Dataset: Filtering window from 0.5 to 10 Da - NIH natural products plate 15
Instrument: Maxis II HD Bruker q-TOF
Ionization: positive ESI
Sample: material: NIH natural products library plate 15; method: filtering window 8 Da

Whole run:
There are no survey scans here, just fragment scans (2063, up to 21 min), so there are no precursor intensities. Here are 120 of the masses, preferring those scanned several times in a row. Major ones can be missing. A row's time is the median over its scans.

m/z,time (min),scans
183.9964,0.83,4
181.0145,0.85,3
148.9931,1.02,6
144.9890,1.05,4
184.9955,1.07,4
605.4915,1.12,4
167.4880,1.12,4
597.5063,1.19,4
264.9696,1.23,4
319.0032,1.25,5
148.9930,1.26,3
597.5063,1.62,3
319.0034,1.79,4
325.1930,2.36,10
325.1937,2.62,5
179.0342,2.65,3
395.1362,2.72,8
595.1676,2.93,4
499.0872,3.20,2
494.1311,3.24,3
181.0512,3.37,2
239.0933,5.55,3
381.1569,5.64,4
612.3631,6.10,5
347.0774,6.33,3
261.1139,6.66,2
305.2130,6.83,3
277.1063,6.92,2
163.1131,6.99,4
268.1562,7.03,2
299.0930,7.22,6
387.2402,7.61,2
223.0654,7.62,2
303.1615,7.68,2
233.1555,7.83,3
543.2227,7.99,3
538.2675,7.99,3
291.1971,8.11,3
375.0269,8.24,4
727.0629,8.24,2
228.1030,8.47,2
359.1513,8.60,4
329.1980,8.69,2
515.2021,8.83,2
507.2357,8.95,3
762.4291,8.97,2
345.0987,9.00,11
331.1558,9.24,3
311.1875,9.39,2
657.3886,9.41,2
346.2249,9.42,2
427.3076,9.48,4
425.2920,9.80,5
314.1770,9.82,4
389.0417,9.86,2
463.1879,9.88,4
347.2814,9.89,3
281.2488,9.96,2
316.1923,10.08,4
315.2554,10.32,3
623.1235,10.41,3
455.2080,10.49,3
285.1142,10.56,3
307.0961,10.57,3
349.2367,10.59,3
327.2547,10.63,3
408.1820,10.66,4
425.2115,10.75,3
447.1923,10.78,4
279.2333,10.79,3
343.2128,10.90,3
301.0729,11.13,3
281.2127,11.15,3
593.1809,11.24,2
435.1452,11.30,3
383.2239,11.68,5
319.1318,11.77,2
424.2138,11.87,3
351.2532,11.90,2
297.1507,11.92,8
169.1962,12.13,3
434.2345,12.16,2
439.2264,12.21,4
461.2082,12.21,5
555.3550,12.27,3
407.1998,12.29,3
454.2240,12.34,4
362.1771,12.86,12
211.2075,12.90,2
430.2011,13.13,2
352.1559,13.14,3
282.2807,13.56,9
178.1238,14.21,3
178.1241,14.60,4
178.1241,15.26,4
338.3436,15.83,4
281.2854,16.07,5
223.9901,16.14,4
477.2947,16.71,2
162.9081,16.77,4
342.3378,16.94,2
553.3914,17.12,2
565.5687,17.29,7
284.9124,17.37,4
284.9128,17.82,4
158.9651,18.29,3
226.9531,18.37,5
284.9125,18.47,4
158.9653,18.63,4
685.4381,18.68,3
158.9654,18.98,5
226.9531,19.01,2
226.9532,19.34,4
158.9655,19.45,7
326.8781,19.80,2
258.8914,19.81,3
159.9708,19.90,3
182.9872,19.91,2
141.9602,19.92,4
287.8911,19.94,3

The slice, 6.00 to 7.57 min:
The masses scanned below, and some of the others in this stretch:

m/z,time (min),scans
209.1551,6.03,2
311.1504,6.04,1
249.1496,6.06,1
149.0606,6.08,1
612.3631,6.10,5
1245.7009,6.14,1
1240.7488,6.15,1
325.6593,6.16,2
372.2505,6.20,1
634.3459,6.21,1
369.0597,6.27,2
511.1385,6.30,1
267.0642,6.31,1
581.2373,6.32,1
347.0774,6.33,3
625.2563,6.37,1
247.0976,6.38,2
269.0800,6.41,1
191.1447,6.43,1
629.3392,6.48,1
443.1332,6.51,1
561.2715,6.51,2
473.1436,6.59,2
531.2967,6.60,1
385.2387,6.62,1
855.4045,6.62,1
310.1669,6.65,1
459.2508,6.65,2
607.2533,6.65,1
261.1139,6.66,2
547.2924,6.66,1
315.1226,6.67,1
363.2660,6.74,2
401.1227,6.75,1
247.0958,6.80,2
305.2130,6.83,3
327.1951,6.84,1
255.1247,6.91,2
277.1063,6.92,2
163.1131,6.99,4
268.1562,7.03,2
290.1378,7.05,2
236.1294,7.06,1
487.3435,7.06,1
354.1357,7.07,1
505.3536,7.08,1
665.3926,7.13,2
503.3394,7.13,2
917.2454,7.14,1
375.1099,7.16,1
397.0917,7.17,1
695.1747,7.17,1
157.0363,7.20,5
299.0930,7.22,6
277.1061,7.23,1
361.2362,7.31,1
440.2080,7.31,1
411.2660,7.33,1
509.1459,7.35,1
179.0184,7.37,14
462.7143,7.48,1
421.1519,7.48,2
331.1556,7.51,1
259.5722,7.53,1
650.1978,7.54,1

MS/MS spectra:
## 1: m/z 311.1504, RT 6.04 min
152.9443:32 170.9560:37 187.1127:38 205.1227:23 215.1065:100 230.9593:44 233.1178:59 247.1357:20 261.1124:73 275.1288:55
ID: Ion C16H23O6+, likely [M+H]+ of C16H22O6; structure open. Confidence 0.93.
Annotated peaks:
m/z 275.1288 C16H19O4+
m/z 261.1124 C15H17O4+
m/z 233.1178 C14H17O3+
m/z 215.1065 C14H15O2+
m/z 205.1227 C13H17O2+
m/z 187.1127 C13H15O+

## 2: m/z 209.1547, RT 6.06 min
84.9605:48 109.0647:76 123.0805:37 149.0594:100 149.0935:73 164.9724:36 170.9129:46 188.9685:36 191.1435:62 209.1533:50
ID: The ion is C13H21O2+. Much of the strong signal is not assigned to this ion.

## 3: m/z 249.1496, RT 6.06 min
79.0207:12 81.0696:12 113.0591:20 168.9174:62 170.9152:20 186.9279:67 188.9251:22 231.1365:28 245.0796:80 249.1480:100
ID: Best ion formula, uncertain: C15H21O3+. Much of the strong signal is not assigned to this ion.

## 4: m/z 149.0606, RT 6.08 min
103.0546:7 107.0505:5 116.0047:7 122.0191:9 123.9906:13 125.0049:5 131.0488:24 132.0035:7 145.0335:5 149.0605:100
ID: The ion is C9H9O2+.

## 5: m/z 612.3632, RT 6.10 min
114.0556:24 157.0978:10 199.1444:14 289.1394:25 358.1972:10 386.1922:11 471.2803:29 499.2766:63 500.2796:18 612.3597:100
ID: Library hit: Destruxin Ed1; C29H49N5O9; [M+H]+; CCC(C)C1NC(=O)C2CCCN2C(=O)C(CC(O)CO)OC(=O)CCNC(=O)C(C)N(C)C(=O)C(C(C)C)N(C)C1=O. No standard was run, so an isomer is possible.
Annotated peaks:
m/z 612.3597 C29H50N5O9+ (precursor)
m/z 499.2766 C23H39N4O8+
m/z 471.2803 C22H39N4O7+
m/z 386.1922 C17H28N3O7+
m/z 358.1972 C16H28N3O6+
m/z 289.1394 C12H21N2O6+
m/z 199.1444 C10H19N2O2+
m/z 157.0978 C7H13N2O2+
m/z 114.0556 C5H8NO2+

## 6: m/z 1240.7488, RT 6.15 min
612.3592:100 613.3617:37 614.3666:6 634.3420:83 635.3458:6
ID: Comes out with scan 5, and the two masses fit one molecule, C29H49N5O9, as [M+H]+ there and [2M+NH4]+ here. The ion is then C58H102N11O18+.

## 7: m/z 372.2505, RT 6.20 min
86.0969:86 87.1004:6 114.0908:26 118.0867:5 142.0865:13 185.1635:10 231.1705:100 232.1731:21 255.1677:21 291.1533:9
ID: Ion C18H34N3O5+, likely [M+H]+ of C18H33N3O5; structure open. Confidence 0.98.
Annotated peaks:
m/z 231.1705 C11H23N2O3+
m/z 142.0865 C7H12NO2+
m/z 118.0867 C5H12NO2+
m/z 114.0908 C6H12NO+
m/z 86.0969 C5H12N+

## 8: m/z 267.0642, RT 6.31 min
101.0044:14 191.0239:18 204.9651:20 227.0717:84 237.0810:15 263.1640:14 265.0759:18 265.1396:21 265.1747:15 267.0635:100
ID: Best ion formula, uncertain: C14H12NaO4+.

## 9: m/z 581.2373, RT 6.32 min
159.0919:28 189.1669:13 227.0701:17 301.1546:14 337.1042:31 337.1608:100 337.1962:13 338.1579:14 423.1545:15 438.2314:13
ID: Low-mass fragments fit 159.0919 C10H11N2+.

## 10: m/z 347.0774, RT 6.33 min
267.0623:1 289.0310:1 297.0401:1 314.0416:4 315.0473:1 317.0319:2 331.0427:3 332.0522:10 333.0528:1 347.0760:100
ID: Ion C17H15O8+, likely [M+H]+ of C17H14O8; structure open. Confidence 1.00.
Annotated peaks:
m/z 347.0760 C17H15O8+ (precursor)
m/z 332.0522 C16H12O8+•
m/z 317.0319 C15H9O8+
m/z 314.0416 C16H10O7+•
m/z 297.0401 C16H9O6+

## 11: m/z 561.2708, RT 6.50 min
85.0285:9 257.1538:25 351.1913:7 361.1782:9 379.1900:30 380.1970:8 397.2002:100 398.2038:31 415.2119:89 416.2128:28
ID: Ion C30H41O10+, likely [M+H]+ of C30H40O10; structure open. Confidence 0.93.
Annotated peaks:
m/z 415.2119 C24H31O6+
m/z 397.2002 C24H29O5+
m/z 379.1900 C24H27O4+
m/z 257.1538 C17H21O2+
m/z 85.0285 C4H5O2+

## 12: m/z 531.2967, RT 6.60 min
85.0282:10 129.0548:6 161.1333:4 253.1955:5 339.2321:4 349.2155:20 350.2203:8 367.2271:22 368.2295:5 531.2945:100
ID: Tentative: Proscillaridin (C30H42O8, [M+H]+), c1cc(C2CCC3(O)C4CCC5=CC(OC6OC(C)C(O)C(O)C6O)CCC5(C)C4CCC23C)coc1=O, or a close isomer.
Annotated peaks:
m/z 531.2945 C30H43O8+ (precursor)
m/z 367.2271 C24H31O3+
m/z 349.2155 C24H29O2+
m/z 339.2321 C23H31O2+
m/z 253.1955 C19H25+
m/z 161.1333 C12H17+
m/z 129.0548 C6H9O3+
m/z 85.0282 C4H5O2+

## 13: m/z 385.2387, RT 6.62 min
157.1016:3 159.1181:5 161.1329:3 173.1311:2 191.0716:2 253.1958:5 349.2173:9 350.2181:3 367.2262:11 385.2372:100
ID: Tentative: Resibufogenin (C24H32O4, [M+H]+), CC12CCC(O)CC1CCC1C2CCC2(C)C(c3ccc(=O)oc3)CC3OC312, or a close isomer.
Annotated peaks:
m/z 385.2372 C24H33O4+ (precursor)
m/z 367.2262 C24H31O3+
m/z 349.2173 C24H29O2+
m/z 253.1958 C19H25+
m/z 191.0716 C11H11O3+
m/z 161.1329 C12H17+
m/z 159.1181 C12H15+
m/z 157.1016 C12H13+

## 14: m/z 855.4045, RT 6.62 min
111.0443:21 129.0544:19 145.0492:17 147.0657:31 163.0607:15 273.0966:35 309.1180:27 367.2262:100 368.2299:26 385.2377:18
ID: Ion C42H63O18+, likely [M+H]+ of C42H62O18; structure open. Confidence 0.91.
Structure candidates for C42H62O18 [M+H]+, most likely first:
Glucoscillaren A, CC1OC(OC2C=C3CCC4C(CCC5(C)C(c6ccc(=O)oc6)CCC45O)C3(C)CC2)C(O)C(O)C1OC1OC(CO)C(OC2OC(CO)C(O)C(O)C2O)C(O)C1O: 43%
CC1OC(OC2C(OC3C(O)C(CO)OC(OC4C=C5CCC6C(CCC7(C)C(c8ccc(=O)oc8)CCC67O)C5(C)CC4)C3O)OC(CO)C(O)C2O)C(O)C(O)C1O: 12%
CC1OC(OC2C(CO)OC(OC3C(CO)OC(OC4C=C5CCC6C(CCC7(C)C(c8ccc(=O)oc8)CCC67O)C5(C)CC4)C(O)C3O)C(O)C2O)C(O)C(O)C1O: 8%
none of these: 37%
Annotated peaks:
m/z 385.2377 C24H33O4+
m/z 367.2262 C24H31O3+
m/z 309.1180 C12H21O9+
m/z 273.0966 C12H17O7+
m/z 163.0607 C6H11O5+
m/z 147.0657 C6H11O4+
m/z 145.0492 C6H9O4+
m/z 129.0544 C6H9O3+
m/z 111.0443 C6H7O2+

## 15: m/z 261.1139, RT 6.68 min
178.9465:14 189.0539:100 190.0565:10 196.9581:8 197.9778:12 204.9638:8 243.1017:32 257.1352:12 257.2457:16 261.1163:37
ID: Ion C15H17O4+, likely [M+H]+ of C15H16O4; structure open. Confidence 0.82.
Structure candidates, most likely first:
Auraptenol, C=C(C)C(O)Cc1c(OC)ccc2ccc(=O)oc12 as [M+H]+: 15%
Meranzin, COc1ccc2ccc(=O)oc2c1CC(O)C(C)(C)O as [M+H-H2O]+: 8%
Isomeranzin, COc1ccc2ccc(=O)oc2c1CC(=O)C(C)C as [M+H]+: 5%
none of these: 72%
Annotated peaks:
m/z 243.1017 C15H15O3+
m/z 189.0539 C11H9O3+

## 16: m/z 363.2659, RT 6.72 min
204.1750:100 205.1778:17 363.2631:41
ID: Ion C21H35N2O3+, likely [M+H]+ of C21H34N2O3; structure open. Confidence 0.99.
Structure candidates for C21H34N2O3 [M+H]+, most likely first:
CCCCCCNC(Cc1ccccc1)C(=O)NC(CC(C)C)C(=O)O (in silico): 12%
none of these: 88%
Annotated peaks:
m/z 363.2631 C21H35N2O3+ (precursor)
m/z 204.1750 C14H22N+

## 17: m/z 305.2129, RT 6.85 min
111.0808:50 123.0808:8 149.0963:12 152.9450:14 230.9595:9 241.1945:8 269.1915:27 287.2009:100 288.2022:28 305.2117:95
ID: Best ion formula, uncertain: C19H29O3+. A better scan would help confirm this. Confidence 0.78.
Annotated peaks:
m/z 305.2117 C19H29O3+ (precursor)
m/z 287.2009 C19H27O2+
m/z 269.1915 C19H25O+
m/z 241.1945 C18H25+
m/z 149.0963 C10H13O+
m/z 123.0808 C8H11O+
m/z 111.0808 C7H11O+

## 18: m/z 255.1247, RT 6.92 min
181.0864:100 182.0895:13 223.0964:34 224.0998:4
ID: Ion C13H19O5+, likely [M+H]+ of C13H18O5; structure open. Confidence 0.96.
Annotated peaks:
m/z 223.0964 C12H15O4+
m/z 181.0864 C10H13O3+

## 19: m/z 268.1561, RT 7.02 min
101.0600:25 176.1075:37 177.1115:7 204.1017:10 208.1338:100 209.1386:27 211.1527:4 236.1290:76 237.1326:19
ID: Ion C14H22NO4+, likely [M+H]+ of C14H21NO4; structure open. Confidence 0.98.
Annotated peaks:
m/z 236.1290 C13H18NO3+
m/z 208.1338 C12H18NO2+
m/z 204.1017 C12H14NO2+
m/z 176.1075 C11H14NO+
m/z 101.0600 C5H9O2+

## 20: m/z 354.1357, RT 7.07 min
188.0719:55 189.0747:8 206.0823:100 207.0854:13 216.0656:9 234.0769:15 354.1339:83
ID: The ion is C20H20NO5+. Confidence 1.00.
Annotated peaks:
m/z 354.1339 C20H20NO5+ (precursor)
m/z 234.0769 C12H12NO4+
m/z 216.0656 C12H10NO3+
m/z 206.0823 C11H12NO3+
m/z 188.0719 C11H10NO2+

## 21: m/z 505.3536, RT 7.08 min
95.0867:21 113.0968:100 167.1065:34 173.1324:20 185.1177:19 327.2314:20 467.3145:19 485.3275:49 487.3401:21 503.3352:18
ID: The ion is C30H49O6+. Confidence 0.98.
Annotated peaks:
m/z 487.3401 C30H47O5+
m/z 327.2314 C22H31O2+
m/z 185.1177 C10H17O3+
m/z 173.1324 C13H17+
m/z 167.1065 C10H15O2+
m/z 113.0968 C7H13O+
m/z 95.0867 C7H11+

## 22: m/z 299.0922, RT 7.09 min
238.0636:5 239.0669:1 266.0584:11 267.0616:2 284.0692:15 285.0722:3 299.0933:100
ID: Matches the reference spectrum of 5-hydroxy-6,7-dimethoxyflavone. Formula C17H14O5, ion [M+H]+, structure c1ccc(-c2cc(=O)c3c(O)c(OC)c(OC)cc3o2)cc1.
Annotated peaks:
m/z 299.0933 C17H15O5+ (precursor)
m/z 284.0692 C16H12O5+•
m/z 266.0584 C16H10O4+•
m/z 238.0636 C15H10O3+•

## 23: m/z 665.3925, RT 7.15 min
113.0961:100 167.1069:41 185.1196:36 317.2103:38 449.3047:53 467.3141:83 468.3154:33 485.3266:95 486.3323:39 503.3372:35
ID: The ion is C36H57O11+. Confidence 1.00.
Annotated peaks:
m/z 503.3372 C30H47O6+
m/z 485.3266 C30H45O5+
m/z 467.3141 C30H43O4+
m/z 317.2103 C20H29O3+
m/z 167.1069 C10H15O2+
m/z 113.0961 C7H13O+

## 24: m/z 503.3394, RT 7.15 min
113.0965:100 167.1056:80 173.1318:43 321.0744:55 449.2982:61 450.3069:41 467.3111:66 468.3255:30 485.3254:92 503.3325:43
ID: The ion is C30H47O6+.

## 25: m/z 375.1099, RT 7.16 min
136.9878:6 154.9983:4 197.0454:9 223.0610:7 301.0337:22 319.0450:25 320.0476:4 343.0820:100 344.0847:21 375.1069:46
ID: The ion is C19H19O8+. Confidence 0.99. Likely class: Organooxygen compounds.
Annotated peaks:
m/z 375.1069 C19H19O8+ (precursor)
m/z 343.0820 C18H15O7+
m/z 319.0450 C15H11O8+
m/z 301.0337 C15H9O7+
m/z 223.0610 C11H11O5+
m/z 197.0454 C9H9O5+

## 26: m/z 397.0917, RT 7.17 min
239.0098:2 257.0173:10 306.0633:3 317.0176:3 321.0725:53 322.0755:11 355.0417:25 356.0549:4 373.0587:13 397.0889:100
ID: Best ion formula, uncertain: C19H18NaO8+. Confidence 0.86.
Annotated peaks:
m/z 397.0889 C19H18NaO8+ (precursor)
m/z 355.0417 C16H12NaO8+
m/z 321.0725 C17H14NaO5+

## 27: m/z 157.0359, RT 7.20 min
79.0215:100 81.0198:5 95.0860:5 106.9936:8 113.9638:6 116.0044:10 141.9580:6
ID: The ion is C4H13O2S2+. A better scan would help confirm this. Confidence 0.95.
Annotated peaks:
m/z 79.0215 C2H7OS+

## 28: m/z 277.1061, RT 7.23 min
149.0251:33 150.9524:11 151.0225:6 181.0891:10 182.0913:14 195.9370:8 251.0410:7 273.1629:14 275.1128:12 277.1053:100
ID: Best ion formula, uncertain: C13H18NaO5+.

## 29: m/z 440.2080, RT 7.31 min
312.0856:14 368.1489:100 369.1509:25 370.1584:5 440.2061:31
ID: Ranked ion formulas (unconfirmed): C25H30NO6+ 0.74. Top candidate: [M+H]+ of C25H29NO6. Under C25H30NO6+: peaks explained: 368.1489 C21H22NO5+, 312.0856 C17H14NO5+.

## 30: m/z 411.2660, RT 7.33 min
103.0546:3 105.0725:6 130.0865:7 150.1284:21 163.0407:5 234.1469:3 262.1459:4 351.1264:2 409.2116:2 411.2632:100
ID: Low-mass fragments fit 150.1284 C10H16N+, 103.0546 C8H7+.

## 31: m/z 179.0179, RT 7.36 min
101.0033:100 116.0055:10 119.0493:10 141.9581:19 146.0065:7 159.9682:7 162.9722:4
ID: The ion is C4H12NaO2S2+. A better scan would help confirm this. Confidence 0.91.
Annotated peaks:
m/z 101.0033 C2H6NaOS+

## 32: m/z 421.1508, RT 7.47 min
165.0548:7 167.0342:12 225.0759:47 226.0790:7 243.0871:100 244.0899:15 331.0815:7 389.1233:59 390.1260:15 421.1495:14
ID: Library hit: methyl 3,5-dimethoxy-2-[5-methoxy-6-(2-methoxypropyl)-4-oxopyran-3-carbonyl]benzoate; C21H24O9; [M+H]+; COC(=O)c1cc(OC)cc(OC)c1C(=O)c1coc(CC(C)OC)c(OC)c1=O.
Annotated peaks:
m/z 421.1495 C21H25O9+ (precursor)
m/z 389.1233 C20H21O8+
m/z 331.0815 C17H15O7+
m/z 243.0871 C11H15O6+
m/z 225.0759 C11H13O5+
m/z 167.0342 C8H7O4+
m/z 165.0548 C9H9O3+

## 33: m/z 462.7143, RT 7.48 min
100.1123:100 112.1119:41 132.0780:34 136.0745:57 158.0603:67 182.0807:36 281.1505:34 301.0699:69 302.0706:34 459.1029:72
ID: Low-mass fragments fit 112.1119 C7H14N+, 100.1123 C6H14N+.

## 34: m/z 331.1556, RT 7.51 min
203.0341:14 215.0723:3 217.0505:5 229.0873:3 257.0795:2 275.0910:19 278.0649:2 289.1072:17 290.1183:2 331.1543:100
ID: Ion C19H23O5+, likely [M+H]+ of C19H22O5; structure open. Confidence 0.98. Likely class: Coumarins and derivatives.
Annotated peaks:
m/z 331.1543 C19H23O5+ (precursor)
m/z 289.1072 C16H17O5+
m/z 275.0910 C15H15O5+
m/z 229.0873 C14H13O3+
m/z 217.0505 C12H9O4+
m/z 203.0341 C11H7O4+

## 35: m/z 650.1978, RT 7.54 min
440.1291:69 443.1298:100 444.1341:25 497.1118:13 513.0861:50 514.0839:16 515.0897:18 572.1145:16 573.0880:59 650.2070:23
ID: Not annotated.

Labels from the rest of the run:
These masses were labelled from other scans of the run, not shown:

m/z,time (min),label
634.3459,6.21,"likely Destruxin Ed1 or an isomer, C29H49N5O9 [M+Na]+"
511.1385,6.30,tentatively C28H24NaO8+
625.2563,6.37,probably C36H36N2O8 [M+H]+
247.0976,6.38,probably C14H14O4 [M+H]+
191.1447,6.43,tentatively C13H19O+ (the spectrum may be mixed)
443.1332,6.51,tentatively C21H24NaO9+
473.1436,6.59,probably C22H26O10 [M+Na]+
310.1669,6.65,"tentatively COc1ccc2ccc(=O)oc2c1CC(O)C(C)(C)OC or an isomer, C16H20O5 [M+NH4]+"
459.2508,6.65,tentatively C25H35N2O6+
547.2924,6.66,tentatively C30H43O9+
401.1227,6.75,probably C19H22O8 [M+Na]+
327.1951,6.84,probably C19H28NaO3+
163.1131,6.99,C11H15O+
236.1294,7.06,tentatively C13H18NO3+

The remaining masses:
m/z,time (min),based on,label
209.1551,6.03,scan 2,probably C13H21O2+ (the spectrum may be mixed)
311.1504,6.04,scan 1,probably C16H22O6 [M+H]+
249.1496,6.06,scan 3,tentatively C15H21O3+ (the spectrum may be mixed)
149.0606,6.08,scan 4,probably C9H9O2+
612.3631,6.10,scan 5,"putatively Destruxin Ed1 or an isomer, C29H49N5O9 [M+H]+"
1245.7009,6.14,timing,probably [2M+Na]+ of the molecule that gives 612.3631 (putatively Destruxin Ed1 or an isomer)
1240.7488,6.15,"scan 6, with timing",probably [2M+NH4]+ of the molecule that gives 612.3631 (putatively Destruxin Ed1 or an isomer)
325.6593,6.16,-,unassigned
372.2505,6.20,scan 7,probably C18H33N3O5 [M+H]+
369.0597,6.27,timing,probably [M+Na]+ of the molecule that gives 347.0774 (C17H14O8)
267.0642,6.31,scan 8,tentatively C14H12NaO4+
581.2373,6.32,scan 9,unassigned
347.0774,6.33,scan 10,probably C17H14O8 [M+H]+
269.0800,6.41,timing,probably [M+Na]+ of the molecule that gives 247.0976 (C14H14O4)
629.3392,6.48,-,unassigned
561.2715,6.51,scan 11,probably C30H40O10 [M+H]+
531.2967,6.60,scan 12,"tentatively Proscillaridin or an isomer, C30H42O8 [M+H]+"
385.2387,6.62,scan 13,"tentatively Resibufogenin or an isomer, C24H32O4 [M+H]+"
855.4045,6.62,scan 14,probably C42H62O18 [M+H]+
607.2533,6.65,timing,probably [2M+Na]+ of the molecule that gives 310.1669 (tentatively COc1ccc2ccc(=O)oc2c1CC(O)C(C)(C)OC or an isomer)
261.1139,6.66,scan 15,probably C15H16O4 [M+H]+
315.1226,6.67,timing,probably [M+Na]+ of the molecule that gives 310.1669 (tentatively COc1ccc2ccc(=O)oc2c1CC(O)C(C)(C)OC or an isomer)
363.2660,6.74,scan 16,probably C21H34N2O3 [M+H]+
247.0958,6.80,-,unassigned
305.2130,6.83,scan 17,tentatively C19H29O3+
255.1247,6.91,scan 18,probably C13H18O5 [M+H]+
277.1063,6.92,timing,probably [M+Na]+ of the molecule that gives 255.1247 (C13H18O5)
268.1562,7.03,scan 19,probably C14H21NO4 [M+H]+
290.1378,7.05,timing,probably [M+Na]+ of the molecule that gives 268.1562 (C14H21NO4)
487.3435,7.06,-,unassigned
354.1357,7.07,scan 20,C20H20NO5+
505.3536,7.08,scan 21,C30H49O6+
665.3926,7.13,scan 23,C36H57O11+
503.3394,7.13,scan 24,probably C30H47O6+
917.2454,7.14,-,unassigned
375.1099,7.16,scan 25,C19H19O8+
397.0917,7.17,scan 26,tentatively C19H18NaO8+
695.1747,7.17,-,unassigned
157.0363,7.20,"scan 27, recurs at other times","probably C4H13O2S2+ (perhaps background, or a peak's tail)"
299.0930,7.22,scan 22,"putatively 5-hydroxy-6,7-dimethoxyflavone, C17H14O5 [M+H]+"
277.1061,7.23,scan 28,tentatively C13H18NaO5+
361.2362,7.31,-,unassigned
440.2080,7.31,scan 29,unassigned
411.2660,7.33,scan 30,unassigned
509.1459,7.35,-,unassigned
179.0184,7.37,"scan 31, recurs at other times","probably C4H12NaO2S2+ (perhaps background, or a peak's tail)"
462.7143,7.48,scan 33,unassigned
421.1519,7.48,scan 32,"putatively methyl 3,5-dimethoxy-2-[5-methoxy-6-(2-methoxypropyl)-4-oxopyran-3-carbonyl]benzoate, C21H24O9 [M+H]+"
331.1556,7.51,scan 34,probably C19H22O5 [M+H]+
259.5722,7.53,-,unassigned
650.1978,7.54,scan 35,unassigned

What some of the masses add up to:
- At 6.10 min, 3 masses probably come from one molecule, putatively Destruxin Ed1 or an isomer (C29H49N5O9): 612.3631 [M+H]+, 1245.7009 [2M+Na]+ and 1240.7488 [2M+NH4]+.
- At 6.33 min, 2 masses probably come from one molecule, C17H14O8: 347.0774 [M+H]+ and 369.0597 [M+Na]+.
- At 6.38 min, 2 masses probably come from one molecule, C14H14O4: 247.0976 [M+H]+ and 269.0800 [M+Na]+.
- At 6.65 min, 3 masses probably come from one molecule, tentatively COc1ccc2ccc(=O)oc2c1CC(O)C(C)(C)OC or an isomer (C16H20O5): 310.1669 [M+NH4]+, 315.1226 [M+Na]+ and 607.2533 [2M+Na]+.
- At 6.91 min, 2 masses probably come from one molecule, C13H18O5: 255.1247 [M+H]+ and 277.1063 [M+Na]+.
- At 7.03 min, 2 masses probably come from one molecule, C14H21NO4: 268.1562 [M+H]+ and 290.1378 [M+Na]+.